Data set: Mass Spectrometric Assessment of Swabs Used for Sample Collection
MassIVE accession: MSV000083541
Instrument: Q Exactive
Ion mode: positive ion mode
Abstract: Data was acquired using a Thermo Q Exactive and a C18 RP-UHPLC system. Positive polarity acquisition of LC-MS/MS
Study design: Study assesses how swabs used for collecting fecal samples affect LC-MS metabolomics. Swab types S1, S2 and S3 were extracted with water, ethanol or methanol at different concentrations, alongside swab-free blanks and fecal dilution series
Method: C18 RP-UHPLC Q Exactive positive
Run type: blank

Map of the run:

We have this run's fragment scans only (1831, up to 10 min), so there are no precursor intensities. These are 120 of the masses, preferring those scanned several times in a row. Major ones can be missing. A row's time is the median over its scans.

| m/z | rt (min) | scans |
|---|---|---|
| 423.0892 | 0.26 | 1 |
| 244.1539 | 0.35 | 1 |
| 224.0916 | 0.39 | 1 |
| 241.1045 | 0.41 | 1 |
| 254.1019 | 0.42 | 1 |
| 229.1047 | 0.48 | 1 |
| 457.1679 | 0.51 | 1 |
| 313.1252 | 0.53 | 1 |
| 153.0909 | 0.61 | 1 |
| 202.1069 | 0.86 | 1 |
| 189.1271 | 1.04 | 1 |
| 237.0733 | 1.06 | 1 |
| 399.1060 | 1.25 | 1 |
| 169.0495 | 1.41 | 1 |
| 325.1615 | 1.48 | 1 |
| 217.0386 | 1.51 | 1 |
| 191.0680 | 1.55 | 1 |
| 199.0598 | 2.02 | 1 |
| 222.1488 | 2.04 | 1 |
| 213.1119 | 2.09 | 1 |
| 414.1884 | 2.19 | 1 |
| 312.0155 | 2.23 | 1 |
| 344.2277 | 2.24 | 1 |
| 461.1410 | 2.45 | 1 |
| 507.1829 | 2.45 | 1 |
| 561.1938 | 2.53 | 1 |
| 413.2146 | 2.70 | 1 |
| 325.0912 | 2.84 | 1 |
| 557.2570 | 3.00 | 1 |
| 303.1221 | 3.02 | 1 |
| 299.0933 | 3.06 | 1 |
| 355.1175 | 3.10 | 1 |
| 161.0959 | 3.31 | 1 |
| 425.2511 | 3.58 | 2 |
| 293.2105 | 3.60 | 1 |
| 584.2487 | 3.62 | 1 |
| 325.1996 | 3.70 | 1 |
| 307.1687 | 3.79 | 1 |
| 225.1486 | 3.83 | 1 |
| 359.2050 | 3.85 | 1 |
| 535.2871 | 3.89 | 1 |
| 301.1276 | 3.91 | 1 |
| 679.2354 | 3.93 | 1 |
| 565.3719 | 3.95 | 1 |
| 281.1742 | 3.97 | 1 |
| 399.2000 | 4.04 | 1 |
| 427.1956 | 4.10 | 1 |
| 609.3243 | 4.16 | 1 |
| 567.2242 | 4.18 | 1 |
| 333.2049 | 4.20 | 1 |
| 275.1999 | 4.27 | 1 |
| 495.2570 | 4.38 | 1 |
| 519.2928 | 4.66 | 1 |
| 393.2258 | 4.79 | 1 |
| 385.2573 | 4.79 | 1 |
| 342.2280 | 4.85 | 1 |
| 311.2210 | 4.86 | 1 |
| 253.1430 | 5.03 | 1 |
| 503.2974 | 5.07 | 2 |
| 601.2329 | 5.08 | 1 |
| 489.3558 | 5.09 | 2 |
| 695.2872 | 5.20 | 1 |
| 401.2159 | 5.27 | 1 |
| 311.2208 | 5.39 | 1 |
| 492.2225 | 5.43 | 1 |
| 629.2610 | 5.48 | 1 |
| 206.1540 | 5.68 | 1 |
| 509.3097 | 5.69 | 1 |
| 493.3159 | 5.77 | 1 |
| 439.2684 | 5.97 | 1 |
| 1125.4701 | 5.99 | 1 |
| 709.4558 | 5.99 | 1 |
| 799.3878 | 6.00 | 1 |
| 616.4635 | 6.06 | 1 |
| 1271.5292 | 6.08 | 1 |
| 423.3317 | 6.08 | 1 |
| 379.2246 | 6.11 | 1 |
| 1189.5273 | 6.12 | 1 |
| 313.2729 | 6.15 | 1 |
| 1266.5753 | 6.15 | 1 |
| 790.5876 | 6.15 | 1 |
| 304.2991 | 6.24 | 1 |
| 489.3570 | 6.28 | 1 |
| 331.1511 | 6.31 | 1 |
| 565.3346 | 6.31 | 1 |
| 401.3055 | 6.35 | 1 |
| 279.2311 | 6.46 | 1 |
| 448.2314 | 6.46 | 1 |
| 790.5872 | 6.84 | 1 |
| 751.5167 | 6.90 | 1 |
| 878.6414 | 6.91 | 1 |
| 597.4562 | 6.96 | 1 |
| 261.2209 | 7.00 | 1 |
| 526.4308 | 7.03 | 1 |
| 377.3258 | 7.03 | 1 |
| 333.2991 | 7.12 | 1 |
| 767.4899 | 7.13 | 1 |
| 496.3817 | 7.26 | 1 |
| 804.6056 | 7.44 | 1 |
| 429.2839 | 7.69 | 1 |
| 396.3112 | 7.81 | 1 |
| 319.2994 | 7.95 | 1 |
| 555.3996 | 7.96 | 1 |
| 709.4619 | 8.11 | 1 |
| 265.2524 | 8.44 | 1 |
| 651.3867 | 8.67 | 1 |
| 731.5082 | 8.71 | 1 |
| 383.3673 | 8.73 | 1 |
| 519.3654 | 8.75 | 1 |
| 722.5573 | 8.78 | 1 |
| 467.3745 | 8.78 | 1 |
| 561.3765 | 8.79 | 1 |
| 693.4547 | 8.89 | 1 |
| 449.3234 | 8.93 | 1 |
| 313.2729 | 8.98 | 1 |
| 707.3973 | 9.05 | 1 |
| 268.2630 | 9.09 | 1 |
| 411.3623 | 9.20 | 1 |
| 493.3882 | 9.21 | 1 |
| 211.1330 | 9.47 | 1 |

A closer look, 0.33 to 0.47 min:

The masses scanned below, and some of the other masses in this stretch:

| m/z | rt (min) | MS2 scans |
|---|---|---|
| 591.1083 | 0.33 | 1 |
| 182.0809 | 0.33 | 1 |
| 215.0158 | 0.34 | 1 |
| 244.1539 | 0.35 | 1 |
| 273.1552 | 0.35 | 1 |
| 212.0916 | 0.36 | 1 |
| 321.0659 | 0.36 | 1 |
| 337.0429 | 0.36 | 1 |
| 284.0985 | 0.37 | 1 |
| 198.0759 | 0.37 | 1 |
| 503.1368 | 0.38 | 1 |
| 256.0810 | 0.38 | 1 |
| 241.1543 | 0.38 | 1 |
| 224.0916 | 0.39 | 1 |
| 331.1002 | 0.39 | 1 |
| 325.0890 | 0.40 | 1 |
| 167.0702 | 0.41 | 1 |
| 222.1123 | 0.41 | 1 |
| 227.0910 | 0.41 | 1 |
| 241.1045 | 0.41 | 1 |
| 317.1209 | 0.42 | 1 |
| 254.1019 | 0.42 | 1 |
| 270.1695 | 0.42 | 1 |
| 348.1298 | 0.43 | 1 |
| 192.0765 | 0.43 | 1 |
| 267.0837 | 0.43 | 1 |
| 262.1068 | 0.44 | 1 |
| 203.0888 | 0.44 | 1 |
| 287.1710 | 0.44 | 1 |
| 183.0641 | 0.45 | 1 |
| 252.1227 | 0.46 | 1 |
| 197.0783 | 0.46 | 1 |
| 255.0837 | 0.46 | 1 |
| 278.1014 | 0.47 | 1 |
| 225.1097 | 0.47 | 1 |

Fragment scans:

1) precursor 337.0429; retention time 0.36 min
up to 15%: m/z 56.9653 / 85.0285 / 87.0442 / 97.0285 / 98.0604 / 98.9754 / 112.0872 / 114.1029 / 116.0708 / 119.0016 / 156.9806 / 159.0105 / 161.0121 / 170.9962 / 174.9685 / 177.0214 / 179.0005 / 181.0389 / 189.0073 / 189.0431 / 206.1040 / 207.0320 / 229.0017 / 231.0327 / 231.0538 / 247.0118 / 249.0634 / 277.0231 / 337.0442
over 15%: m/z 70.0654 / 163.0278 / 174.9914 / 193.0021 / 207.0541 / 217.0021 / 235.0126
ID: Likely metal adduct ion. (p = 0.56)

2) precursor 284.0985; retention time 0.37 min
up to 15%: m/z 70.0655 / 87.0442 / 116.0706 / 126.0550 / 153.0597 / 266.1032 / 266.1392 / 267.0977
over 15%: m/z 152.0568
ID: C10H14N5O5+; most likely C10H13N5O5 as [M+H]+. No structure assigned. (p = 0.95).
Ranked candidates for C10H13N5O5 [M+H]+:
0.10 Crotonoside, Nc1nc(O)nc2c1ncn2C1OC(CO)C(O)C1O
0.05 Guanosine, Nc1nc2c(ncn2C2OC(CO)C(O)C2O)c(=O)[nH]1
0.85 something else
Fragment ions:
152.0568: C5H6N5O+ (loss of C5H8O4)
126.0550: C6H8NO2+ (loss of C4H6N4O3)
87.0442: C4H7O2+ (loss of C6H7N5O3)
70.0655: C4H8N+

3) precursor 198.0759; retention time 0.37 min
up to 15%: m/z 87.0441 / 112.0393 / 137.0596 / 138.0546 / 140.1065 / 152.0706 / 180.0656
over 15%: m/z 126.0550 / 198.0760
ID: Composition C9H12NO4+; not identified further. (p = 0.99).
Fragment ions:
198.0760: C9H12NO4+ (precursor)
180.0656: C9H10NO3+ (loss of H2O)
152.0706: C8H10NO2+ (loss of CH2O2)
138.0546: C7H8NO2+ (loss of C2H4O2)
137.0596: C8H9O2+ (loss of CH3NO2)
126.0550: C6H8NO2+ (loss of C3H4O2)
112.0393: C5H6NO2+ (loss of C4H6O2)
87.0441: C4H7O2+ (loss of C5H5NO2)

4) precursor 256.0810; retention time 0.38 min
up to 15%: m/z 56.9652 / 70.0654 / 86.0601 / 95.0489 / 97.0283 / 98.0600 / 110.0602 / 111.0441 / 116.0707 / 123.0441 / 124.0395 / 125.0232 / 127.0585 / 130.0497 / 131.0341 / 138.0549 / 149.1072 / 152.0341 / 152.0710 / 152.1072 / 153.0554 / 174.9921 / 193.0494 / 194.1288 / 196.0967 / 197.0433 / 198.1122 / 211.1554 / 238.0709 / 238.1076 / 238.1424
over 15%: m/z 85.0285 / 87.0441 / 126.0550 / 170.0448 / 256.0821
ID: Composition C11H14NO6+; not identified further. (p = 1.00).
Ranked candidates for C11H13NO6 [M+H]+:
0.12 2-(3-hydroxy-2-methyl-4-oxo-1-pyridinyl)pentanedioic acid, Cc1c(O)c(=O)ccn1C(CCC(=O)O)C(=O)O
0.88 something else
Fragment ions:
256.0821: C11H14NO6+ (precursor)
238.0709: C11H12NO5+ (loss of H2O)
170.0448: C7H8NO4+ (loss of C4H6O2)
131.0341: C5H7O4+ (loss of C6H7NO2)
126.0550: C6H8NO2+ (loss of C5H6O4)
116.0707: C5H10NO2+ (loss of C6H4O4)
97.0283: C5H5O2+ (loss of C6H9NO4)
87.0441: C4H7O2+ (loss of C7H7NO4)
85.0285: C4H5O2+ (loss of C7H9NO4)
70.0654: C4H8N+ (loss of C7H6O6)

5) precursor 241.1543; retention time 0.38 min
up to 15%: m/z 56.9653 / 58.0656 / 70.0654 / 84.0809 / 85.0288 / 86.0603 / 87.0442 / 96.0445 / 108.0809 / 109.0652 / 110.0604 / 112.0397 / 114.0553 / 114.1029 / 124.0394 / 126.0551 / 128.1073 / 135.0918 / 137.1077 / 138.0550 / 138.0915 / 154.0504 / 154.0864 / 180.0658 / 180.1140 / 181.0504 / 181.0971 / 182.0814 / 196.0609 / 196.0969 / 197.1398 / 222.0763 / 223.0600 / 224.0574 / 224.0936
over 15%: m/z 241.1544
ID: Tentative composition C12H21N2O3+. (p = 0.69).
Fragment ions:
241.1544: C12H21N2O3+ (precursor)
196.0969: C10H14NO3+ (loss of C2H7N)
182.0814: C9H12NO3+ (loss of C3H9N)
181.0971: C9H13N2O2+ (loss of C3H8O)
180.1140: C11H16O2+•
154.0864: C8H12NO2+ (loss of C4H9NO)
154.0504: C7H8NO3+ (loss of C5H13N)
138.0915: C8H12NO+ (loss of C4H9NO2)
138.0550: C7H8NO2+ (loss of C5H13NO)
137.1077: C8H13N2+ (loss of C4H8O3)
135.0918: C8H11N2+ (loss of C4H10O3)
128.1073: C7H14NO+ (loss of C5H7NO2)
126.0551: C6H8NO2+ (loss of C6H13NO)
124.0394: C6H6NO2+ (loss of C6H15NO)
114.0553: C5H8NO2+ (loss of C7H13NO)
112.0397: C5H6NO2+ (loss of C7H15NO)
110.0604: C6H8NO+ (loss of C6H13NO2)
109.0652: C7H9O+ (loss of C5H12N2O2)
108.0809: C7H10N+ (loss of C5H11NO3)
96.0445: C5H6NO+ (loss of C7H15NO2)
87.0442: C4H7O2+ (loss of C8H14N2O)
86.0603: C4H8NO+ (loss of C8H13NO2)
85.0288: C4H5O2+ (loss of C8H16N2O)
84.0809: C5H10N+ (loss of C7H11NO3)
70.0654: C4H8N+ (loss of C8H13NO3)
58.0656: C3H8N+ (loss of C9H13NO3)

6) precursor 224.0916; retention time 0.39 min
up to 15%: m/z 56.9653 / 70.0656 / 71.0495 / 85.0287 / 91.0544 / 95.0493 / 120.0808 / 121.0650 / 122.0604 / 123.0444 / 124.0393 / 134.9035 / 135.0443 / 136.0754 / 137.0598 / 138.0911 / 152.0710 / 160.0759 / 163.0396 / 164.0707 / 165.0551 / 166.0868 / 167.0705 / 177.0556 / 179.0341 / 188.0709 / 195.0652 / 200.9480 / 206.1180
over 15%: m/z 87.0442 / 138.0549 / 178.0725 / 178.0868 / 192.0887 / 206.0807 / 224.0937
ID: Losses from the precursor: H2O to 206.0807, CH2O2 to 178.0868, C3H2O3 to 138.0911. By mass alone: 152.0710 C8H10NO2+, 138.0549 C7H8NO2+, 123.0444 C7H7O2+, 121.0650 C8H9O+, 120.0808 C8H10N+, 95.0493 C6H7O+, 87.0442 C4H7O2+, 85.0287 C4H5O2+. No formula scored well. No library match.

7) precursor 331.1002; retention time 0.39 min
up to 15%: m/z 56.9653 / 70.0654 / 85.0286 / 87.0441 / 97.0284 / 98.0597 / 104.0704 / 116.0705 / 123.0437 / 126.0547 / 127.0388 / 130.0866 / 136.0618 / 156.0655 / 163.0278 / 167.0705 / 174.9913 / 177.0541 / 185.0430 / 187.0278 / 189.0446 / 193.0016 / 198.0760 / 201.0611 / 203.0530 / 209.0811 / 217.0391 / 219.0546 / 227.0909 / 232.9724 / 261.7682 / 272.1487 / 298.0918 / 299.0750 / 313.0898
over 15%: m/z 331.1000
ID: Losses from the precursor: H2O to 313.0898, CH4O to 299.0750, C6H10O4 to 185.0430. By mass alone: 156.0655 C7H10NO3+, 136.0618 C5H6N5+, 130.0866 C6H12NO2+, 127.0388 C6H7O3+, 126.0547 C6H8NO2+, 116.0705 C5H10NO2+, 104.0704 C4H10NO2+, 97.0284 C5H5O2+, 87.0441 C4H7O2+, 85.0286 C4H5O2+, 70.0654 C4H8N+. Possible markers: 136.0618 (protonated adenine), 70.0654 (proline immonium). No formula scored well. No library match.

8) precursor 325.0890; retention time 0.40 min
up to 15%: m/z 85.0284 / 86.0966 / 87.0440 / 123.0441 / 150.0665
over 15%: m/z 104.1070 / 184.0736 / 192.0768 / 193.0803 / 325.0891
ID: Tentative composition C13H18NaO8+. A better scan would help confirm this.

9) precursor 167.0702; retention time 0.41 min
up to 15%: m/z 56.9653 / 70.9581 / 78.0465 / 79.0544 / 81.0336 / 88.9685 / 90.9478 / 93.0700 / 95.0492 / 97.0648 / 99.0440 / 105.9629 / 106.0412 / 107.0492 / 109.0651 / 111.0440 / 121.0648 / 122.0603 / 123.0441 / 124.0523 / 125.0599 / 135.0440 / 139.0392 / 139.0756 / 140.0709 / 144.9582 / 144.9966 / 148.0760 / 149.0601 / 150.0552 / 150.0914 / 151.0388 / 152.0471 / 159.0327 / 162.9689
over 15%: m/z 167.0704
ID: C9H11O3+; most likely C9H10O3 as [M+H]+. No structure assigned. (p = 0.73).
Ranked candidates for C9H10O3 [M+H]+:
0.06 Homovanillin, COc1cc(CC=O)ccc1O
0.04 2-methoxy-3,5-dimethylcyclohexa-2,5-diene-1,4-dione, COC1=C(C)C(=O)C(C)=CC1=O
0.90 something else
Fragment ions:
167.0704: C9H11O3+ (precursor)
152.0471: C8H8O3+•
151.0388: C8H7O3+ (loss of CH4)
149.0601: C9H9O2+ (loss of H2O)
139.0756: C8H11O2+ (loss of CO)
139.0392: C7H7O3+ (loss of C2H4)
135.0440: C8H7O2+ (loss of CH4O)
125.0599: C7H9O2+ (loss of C2H2O)
124.0523: C7H8O2+•
123.0441: C7H7O2+ (loss of C2H4O)
121.0648: C8H9O+ (loss of CH2O2)
111.0440: C6H7O2+ (loss of C3H4O)
109.0651: C7H9O+ (loss of C2H2O2)
107.0492: C7H7O+ (loss of C2H4O2)
106.0412: C7H6O+•
99.0440: C5H7O2+ (loss of C4H4O)
97.0648: C6H9O+ (loss of C3H2O2)
95.0492: C6H7O+ (loss of C3H4O2)
93.0700: C7H9+ (loss of C2H2O3)
81.0336: C5H5O+ (loss of C4H6O2)
79.0544: C6H7+ (loss of C3H4O3)
78.0465: C6H6+•

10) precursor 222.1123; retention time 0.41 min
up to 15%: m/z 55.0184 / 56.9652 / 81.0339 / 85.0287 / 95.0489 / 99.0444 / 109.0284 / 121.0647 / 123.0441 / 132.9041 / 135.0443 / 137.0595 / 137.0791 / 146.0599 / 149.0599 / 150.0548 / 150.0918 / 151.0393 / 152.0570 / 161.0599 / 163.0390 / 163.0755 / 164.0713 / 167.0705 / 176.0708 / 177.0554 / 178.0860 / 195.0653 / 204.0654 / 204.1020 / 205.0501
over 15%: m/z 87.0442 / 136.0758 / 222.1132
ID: Composition C12H16NO3+; not identified further. (p = 0.99).
Fragment ions:
222.1132: C12H16NO3+ (precursor)
204.1020: C12H14NO2+ (loss of H2O)
177.0554: C10H9O3+ (loss of C2H7N)
164.0713: C9H10NO2+ (loss of C3H6O)
163.0390: C9H7O3+ (loss of C3H9N)
161.0599: C10H9O2+ (loss of C2H7NO)
149.0599: C9H9O2+ (loss of C3H7NO)
136.0758: C8H10NO+ (loss of C4H6O2)
135.0443: C8H7O2+ (loss of C4H9NO)
87.0442: C4H7O2+ (loss of C8H9NO)

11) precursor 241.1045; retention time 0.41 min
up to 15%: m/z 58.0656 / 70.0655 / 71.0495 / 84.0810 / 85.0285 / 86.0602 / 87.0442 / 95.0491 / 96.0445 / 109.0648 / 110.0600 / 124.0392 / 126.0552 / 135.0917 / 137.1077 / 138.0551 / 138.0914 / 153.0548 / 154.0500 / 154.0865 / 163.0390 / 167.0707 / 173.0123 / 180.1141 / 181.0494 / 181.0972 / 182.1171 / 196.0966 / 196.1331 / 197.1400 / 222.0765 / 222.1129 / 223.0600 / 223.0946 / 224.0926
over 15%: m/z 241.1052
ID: Losses from the precursor: H2O to 223.0946. By mass alone: 167.0707 C9H11O3+, 138.0914 C8H12NO+, 137.1077 C8H13N2+, 135.0917 C8H11N2+, 110.0600 C6H8NO+, 96.0445 C5H6NO+, 87.0442 C4H7O2+, 86.0602 C4H8NO+, 85.0285 C4H5O2+, 84.0810 C5H10N+, 71.0495 C4H7O+, 70.0655 C4H8N+, 58.0656 C3H8N+. Possible markers: 84.0810 (lysine or pipecolate immonium), 70.0655 (proline immonium). No formula scored well. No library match.

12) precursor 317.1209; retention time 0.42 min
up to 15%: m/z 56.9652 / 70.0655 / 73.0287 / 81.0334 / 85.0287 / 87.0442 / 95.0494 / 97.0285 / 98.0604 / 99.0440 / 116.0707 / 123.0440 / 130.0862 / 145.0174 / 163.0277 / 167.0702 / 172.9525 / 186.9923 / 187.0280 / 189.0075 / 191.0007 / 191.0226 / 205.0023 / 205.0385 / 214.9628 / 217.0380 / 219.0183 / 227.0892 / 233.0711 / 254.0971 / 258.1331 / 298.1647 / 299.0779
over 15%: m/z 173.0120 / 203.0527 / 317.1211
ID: C12H22NaO8+; most likely C12H22O8 as [M+Na]+. No structure assigned. A better scan would help confirm this. (p = 0.86).
Fragment ions:
317.1211: C12H22NaO8+ (precursor)
227.0892: C9H16NaO5+ (loss of C3H6O3)
203.0527: C6H12NaO6+ (loss of C6H10O2)
167.0702: C9H11O3+
97.0285: C5H5O2+
85.0287: C4H5O2+

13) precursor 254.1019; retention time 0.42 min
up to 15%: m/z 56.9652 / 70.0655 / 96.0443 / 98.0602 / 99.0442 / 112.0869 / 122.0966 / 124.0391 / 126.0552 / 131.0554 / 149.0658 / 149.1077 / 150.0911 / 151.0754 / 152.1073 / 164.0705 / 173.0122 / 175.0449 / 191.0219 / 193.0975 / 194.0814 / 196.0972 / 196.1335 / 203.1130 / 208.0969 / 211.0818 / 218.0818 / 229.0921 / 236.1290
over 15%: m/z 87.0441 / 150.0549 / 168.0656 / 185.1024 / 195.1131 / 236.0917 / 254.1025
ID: Composition C12H16NO5+; not identified further. (p = 0.96).
Fragment ions:
254.1025: C12H16NO5+ (precursor)
236.0917: C12H14NO4+ (loss of H2O)
218.0818: C12H12NO3+ (loss of 2 H2O)
208.0969: C11H14NO3+ (loss of CH2O2)
196.0972: C10H14NO3+ (loss of C2H2O2)
194.0814: C10H12NO3+ (loss of C2H4O2)
168.0656: C8H10NO3+ (loss of C4H6O2)
164.0705: C9H10NO2+ (loss of C3H6O3)
152.1073: C9H14NO+ (loss of C3H2O4)
151.0754: C9H11O2+ (loss of C3H5NO3)
150.0911: C9H12NO+ (loss of C3H4O4)
150.0549: C8H8NO2+ (loss of C4H8O3)
126.0552: C6H8NO2+ (loss of C6H8O3)
124.0391: C6H6NO2+ (loss of C6H10O3)
122.0966: C8H12N+ (loss of C4H4O5)
99.0442: C5H7O2+ (loss of C7H9NO3)
98.0602: C5H8NO+ (loss of C7H8O4)
96.0443: C5H6NO+ (loss of C7H10O4)
87.0441: C4H7O2+ (loss of C8H9NO3)
70.0655: C4H8N+ (loss of C8H8O5)

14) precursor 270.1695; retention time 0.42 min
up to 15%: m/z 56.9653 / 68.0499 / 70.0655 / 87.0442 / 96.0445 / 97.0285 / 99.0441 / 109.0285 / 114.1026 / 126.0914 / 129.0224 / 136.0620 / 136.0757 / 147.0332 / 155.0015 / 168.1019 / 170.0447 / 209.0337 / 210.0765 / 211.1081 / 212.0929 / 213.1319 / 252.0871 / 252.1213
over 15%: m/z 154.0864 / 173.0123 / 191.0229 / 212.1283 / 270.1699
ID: Tentative composition C14H24NO4+. The call may need more than this one scan.

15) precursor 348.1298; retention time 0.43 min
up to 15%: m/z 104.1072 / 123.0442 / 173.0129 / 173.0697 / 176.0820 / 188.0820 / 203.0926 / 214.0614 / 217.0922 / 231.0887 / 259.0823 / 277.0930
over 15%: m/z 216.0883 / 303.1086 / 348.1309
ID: [M+H]+ of C15H17N5O5; probably Kinetin Riboside, OCC1OC(n2cnc3c(NCc4ccco4)ncnc32)C(O)C1O or a near isomer. (p = 0.89).
Ranked candidates for C15H17N5O5 [M+H]+:
0.47 Kinetin Riboside, OCC1OC(n2cnc3c(NCc4ccco4)ncnc32)C(O)C1O
0.06 CC#Cc1nc(N)c2c(C(N)=O)cn(C3OC(CO)C(O)C3O)c2n1
0.47 something else
Fragment ions:
348.1309: C15H18N5O5+ (precursor)
303.1086: C14H15N4O4+ (loss of CH3NO)
277.0930: C12H13N4O4+ (loss of C3H5NO)
259.0823: C12H11N4O3+ (loss of C3H7NO2)
216.0883: C10H10N5O+ (loss of C5H8O4)
214.0614: C11H8N3O2+ (loss of C4H10N2O3)
203.0926: C10H11N4O+ (loss of C5H7NO4)
188.0820: C10H10N3O+ (loss of C5H8N2O4)
176.0820: C9H10N3O+ (loss of C6H8N2O4)

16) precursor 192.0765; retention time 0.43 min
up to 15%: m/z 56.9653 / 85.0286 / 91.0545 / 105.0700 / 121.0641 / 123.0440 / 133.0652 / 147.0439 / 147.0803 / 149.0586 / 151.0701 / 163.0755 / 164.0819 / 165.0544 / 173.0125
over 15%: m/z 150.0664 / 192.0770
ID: Composition C9H10N3O2+; not identified further. (p = 1.00).
Fragment ions:
192.0770: C9H10N3O2+ (precursor)
150.0664: C7H8N3O+ (loss of C2H2O)
149.0586: C7H7N3O+•

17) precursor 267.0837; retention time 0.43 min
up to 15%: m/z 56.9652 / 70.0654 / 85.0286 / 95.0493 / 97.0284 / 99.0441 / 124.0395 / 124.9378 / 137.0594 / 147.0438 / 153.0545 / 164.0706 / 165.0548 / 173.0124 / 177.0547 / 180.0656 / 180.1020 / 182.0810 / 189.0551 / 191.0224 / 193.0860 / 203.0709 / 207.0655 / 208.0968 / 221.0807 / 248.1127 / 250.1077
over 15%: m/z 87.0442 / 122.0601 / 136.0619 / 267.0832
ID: Composition C11H16NaO6+; not identified further. Another ion of the same compound would help confirm this. Much of the strong signal is not assigned to this ion.

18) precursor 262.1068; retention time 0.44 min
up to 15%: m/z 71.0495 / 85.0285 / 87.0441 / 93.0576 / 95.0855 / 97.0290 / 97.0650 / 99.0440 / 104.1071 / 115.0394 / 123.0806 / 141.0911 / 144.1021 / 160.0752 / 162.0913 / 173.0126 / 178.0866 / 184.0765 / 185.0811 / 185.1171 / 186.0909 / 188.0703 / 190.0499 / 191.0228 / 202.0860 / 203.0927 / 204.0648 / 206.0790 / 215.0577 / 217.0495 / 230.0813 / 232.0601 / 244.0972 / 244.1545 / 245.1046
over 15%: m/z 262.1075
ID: C14H16NO4+; most likely C14H15NO4 as [M+H]+. No structure assigned. (p = 0.73).
Fragment ions:
262.1075: C14H16NO4+ (precursor)
245.1046: C14H15NO3+•
244.0972: C14H14NO3+ (loss of H2O)
232.0601: C12H10NO4+ (loss of C2H6)
230.0813: C13H12NO3+ (loss of CH4O)
217.0495: C12H9O4+ (loss of C2H7N)
215.0577: C12H9NO3+•
204.0648: C11H10NO3+ (loss of C3H6O)
202.0860: C12H12NO2+ (loss of C2H4O2)
190.0499: C10H8NO3+ (loss of C4H8O)
188.0703: C11H10NO2+ (loss of C3H6O2)
186.0909: C12H12NO+ (loss of C2H4O3)
185.0811: C9H13O4+ (loss of C5H3N)
184.0765: C12H10NO+ (loss of C2H6O3)
178.0866: C10H12NO2+ (loss of C4H4O2)
162.0913: C10H12NO+ (loss of C4H4O3)
160.0752: C10H10NO+ (loss of C4H6O3)
141.0911: C8H13O2+ (loss of C6H3NO2)
115.0394: C5H7O3+ (loss of C9H9NO)
99.0440: C5H7O2+ (loss of C9H9NO2)
97.0650: C6H9O+ (loss of C8H7NO3)
97.0290: C5H5O2+ (loss of C9H11NO2)
95.0855: C7H11+ (loss of C7H5NO4)
93.0576: C6H7N+•
87.0441: C4H7O2+ (loss of C10H9NO2)
85.0285: C4H5O2+ (loss of C10H11NO2)
71.0495: C4H7O+ (loss of C10H9NO3)

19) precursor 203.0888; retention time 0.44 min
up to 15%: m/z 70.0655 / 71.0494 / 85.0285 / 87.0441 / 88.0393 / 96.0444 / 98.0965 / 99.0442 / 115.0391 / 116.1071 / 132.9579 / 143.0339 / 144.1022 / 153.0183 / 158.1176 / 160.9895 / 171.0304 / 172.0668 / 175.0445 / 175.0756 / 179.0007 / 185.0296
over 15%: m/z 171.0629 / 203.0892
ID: C7H16NaO5+; most likely C7H16O5 as [M+Na]+. No structure assigned. (p = 0.94).
Ranked candidates for C7H16O5 [M+Na]+:
0.07 COC(CC(O)C(O)CO)OC (in silico)
0.04 COC(OC)C(O)C(O)C(C)O (in silico)
0.89 something else
Fragment ions:
203.0892: C7H16NaO5+ (precursor)
171.0629: C6H12NaO4+ (loss of CH4O)
115.0391: C5H7O3+

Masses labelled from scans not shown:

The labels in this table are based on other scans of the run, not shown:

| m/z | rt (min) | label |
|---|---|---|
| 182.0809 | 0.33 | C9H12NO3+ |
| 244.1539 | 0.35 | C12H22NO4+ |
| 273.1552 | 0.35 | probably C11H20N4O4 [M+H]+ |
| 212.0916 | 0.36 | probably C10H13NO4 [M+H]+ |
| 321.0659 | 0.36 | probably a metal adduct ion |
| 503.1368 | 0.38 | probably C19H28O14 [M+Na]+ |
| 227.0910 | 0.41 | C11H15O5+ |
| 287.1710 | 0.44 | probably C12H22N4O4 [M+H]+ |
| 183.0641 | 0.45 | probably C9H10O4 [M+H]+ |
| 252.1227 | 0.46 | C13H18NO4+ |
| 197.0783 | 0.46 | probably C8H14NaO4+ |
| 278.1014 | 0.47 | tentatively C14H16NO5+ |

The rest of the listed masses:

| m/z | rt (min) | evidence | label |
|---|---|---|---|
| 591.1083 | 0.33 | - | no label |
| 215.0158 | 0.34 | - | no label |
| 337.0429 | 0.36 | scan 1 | probably a metal adduct ion |
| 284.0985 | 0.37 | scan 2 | probably C10H13N5O5 [M+H]+ |
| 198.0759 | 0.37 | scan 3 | C9H12NO4+ |
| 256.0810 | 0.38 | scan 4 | C11H14NO6+ |
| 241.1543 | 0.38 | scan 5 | tentatively C12H21N2O3+ |
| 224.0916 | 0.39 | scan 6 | no label |
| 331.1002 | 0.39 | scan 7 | no label |
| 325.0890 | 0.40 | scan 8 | tentatively C13H18NaO8+ |
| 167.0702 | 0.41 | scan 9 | probably C9H10O3 [M+H]+ |
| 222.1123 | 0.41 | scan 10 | C12H16NO3+ |
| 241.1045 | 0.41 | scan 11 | no label |
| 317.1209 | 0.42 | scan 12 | probably C12H22O8 [M+Na]+ |
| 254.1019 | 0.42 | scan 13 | C12H16NO5+ |
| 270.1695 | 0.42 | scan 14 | tentatively C14H24NO4+ |
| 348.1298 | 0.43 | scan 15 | likely Kinetin Riboside or an isomer, C15H17N5O5 [M+H]+ |
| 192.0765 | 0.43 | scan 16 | C9H10N3O2+ |
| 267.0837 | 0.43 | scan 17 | probably C11H16NaO6+ (the spectrum may be mixed) |
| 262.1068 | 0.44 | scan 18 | probably C14H15NO4 [M+H]+ |
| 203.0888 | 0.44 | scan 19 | probably C7H16O5 [M+Na]+ |
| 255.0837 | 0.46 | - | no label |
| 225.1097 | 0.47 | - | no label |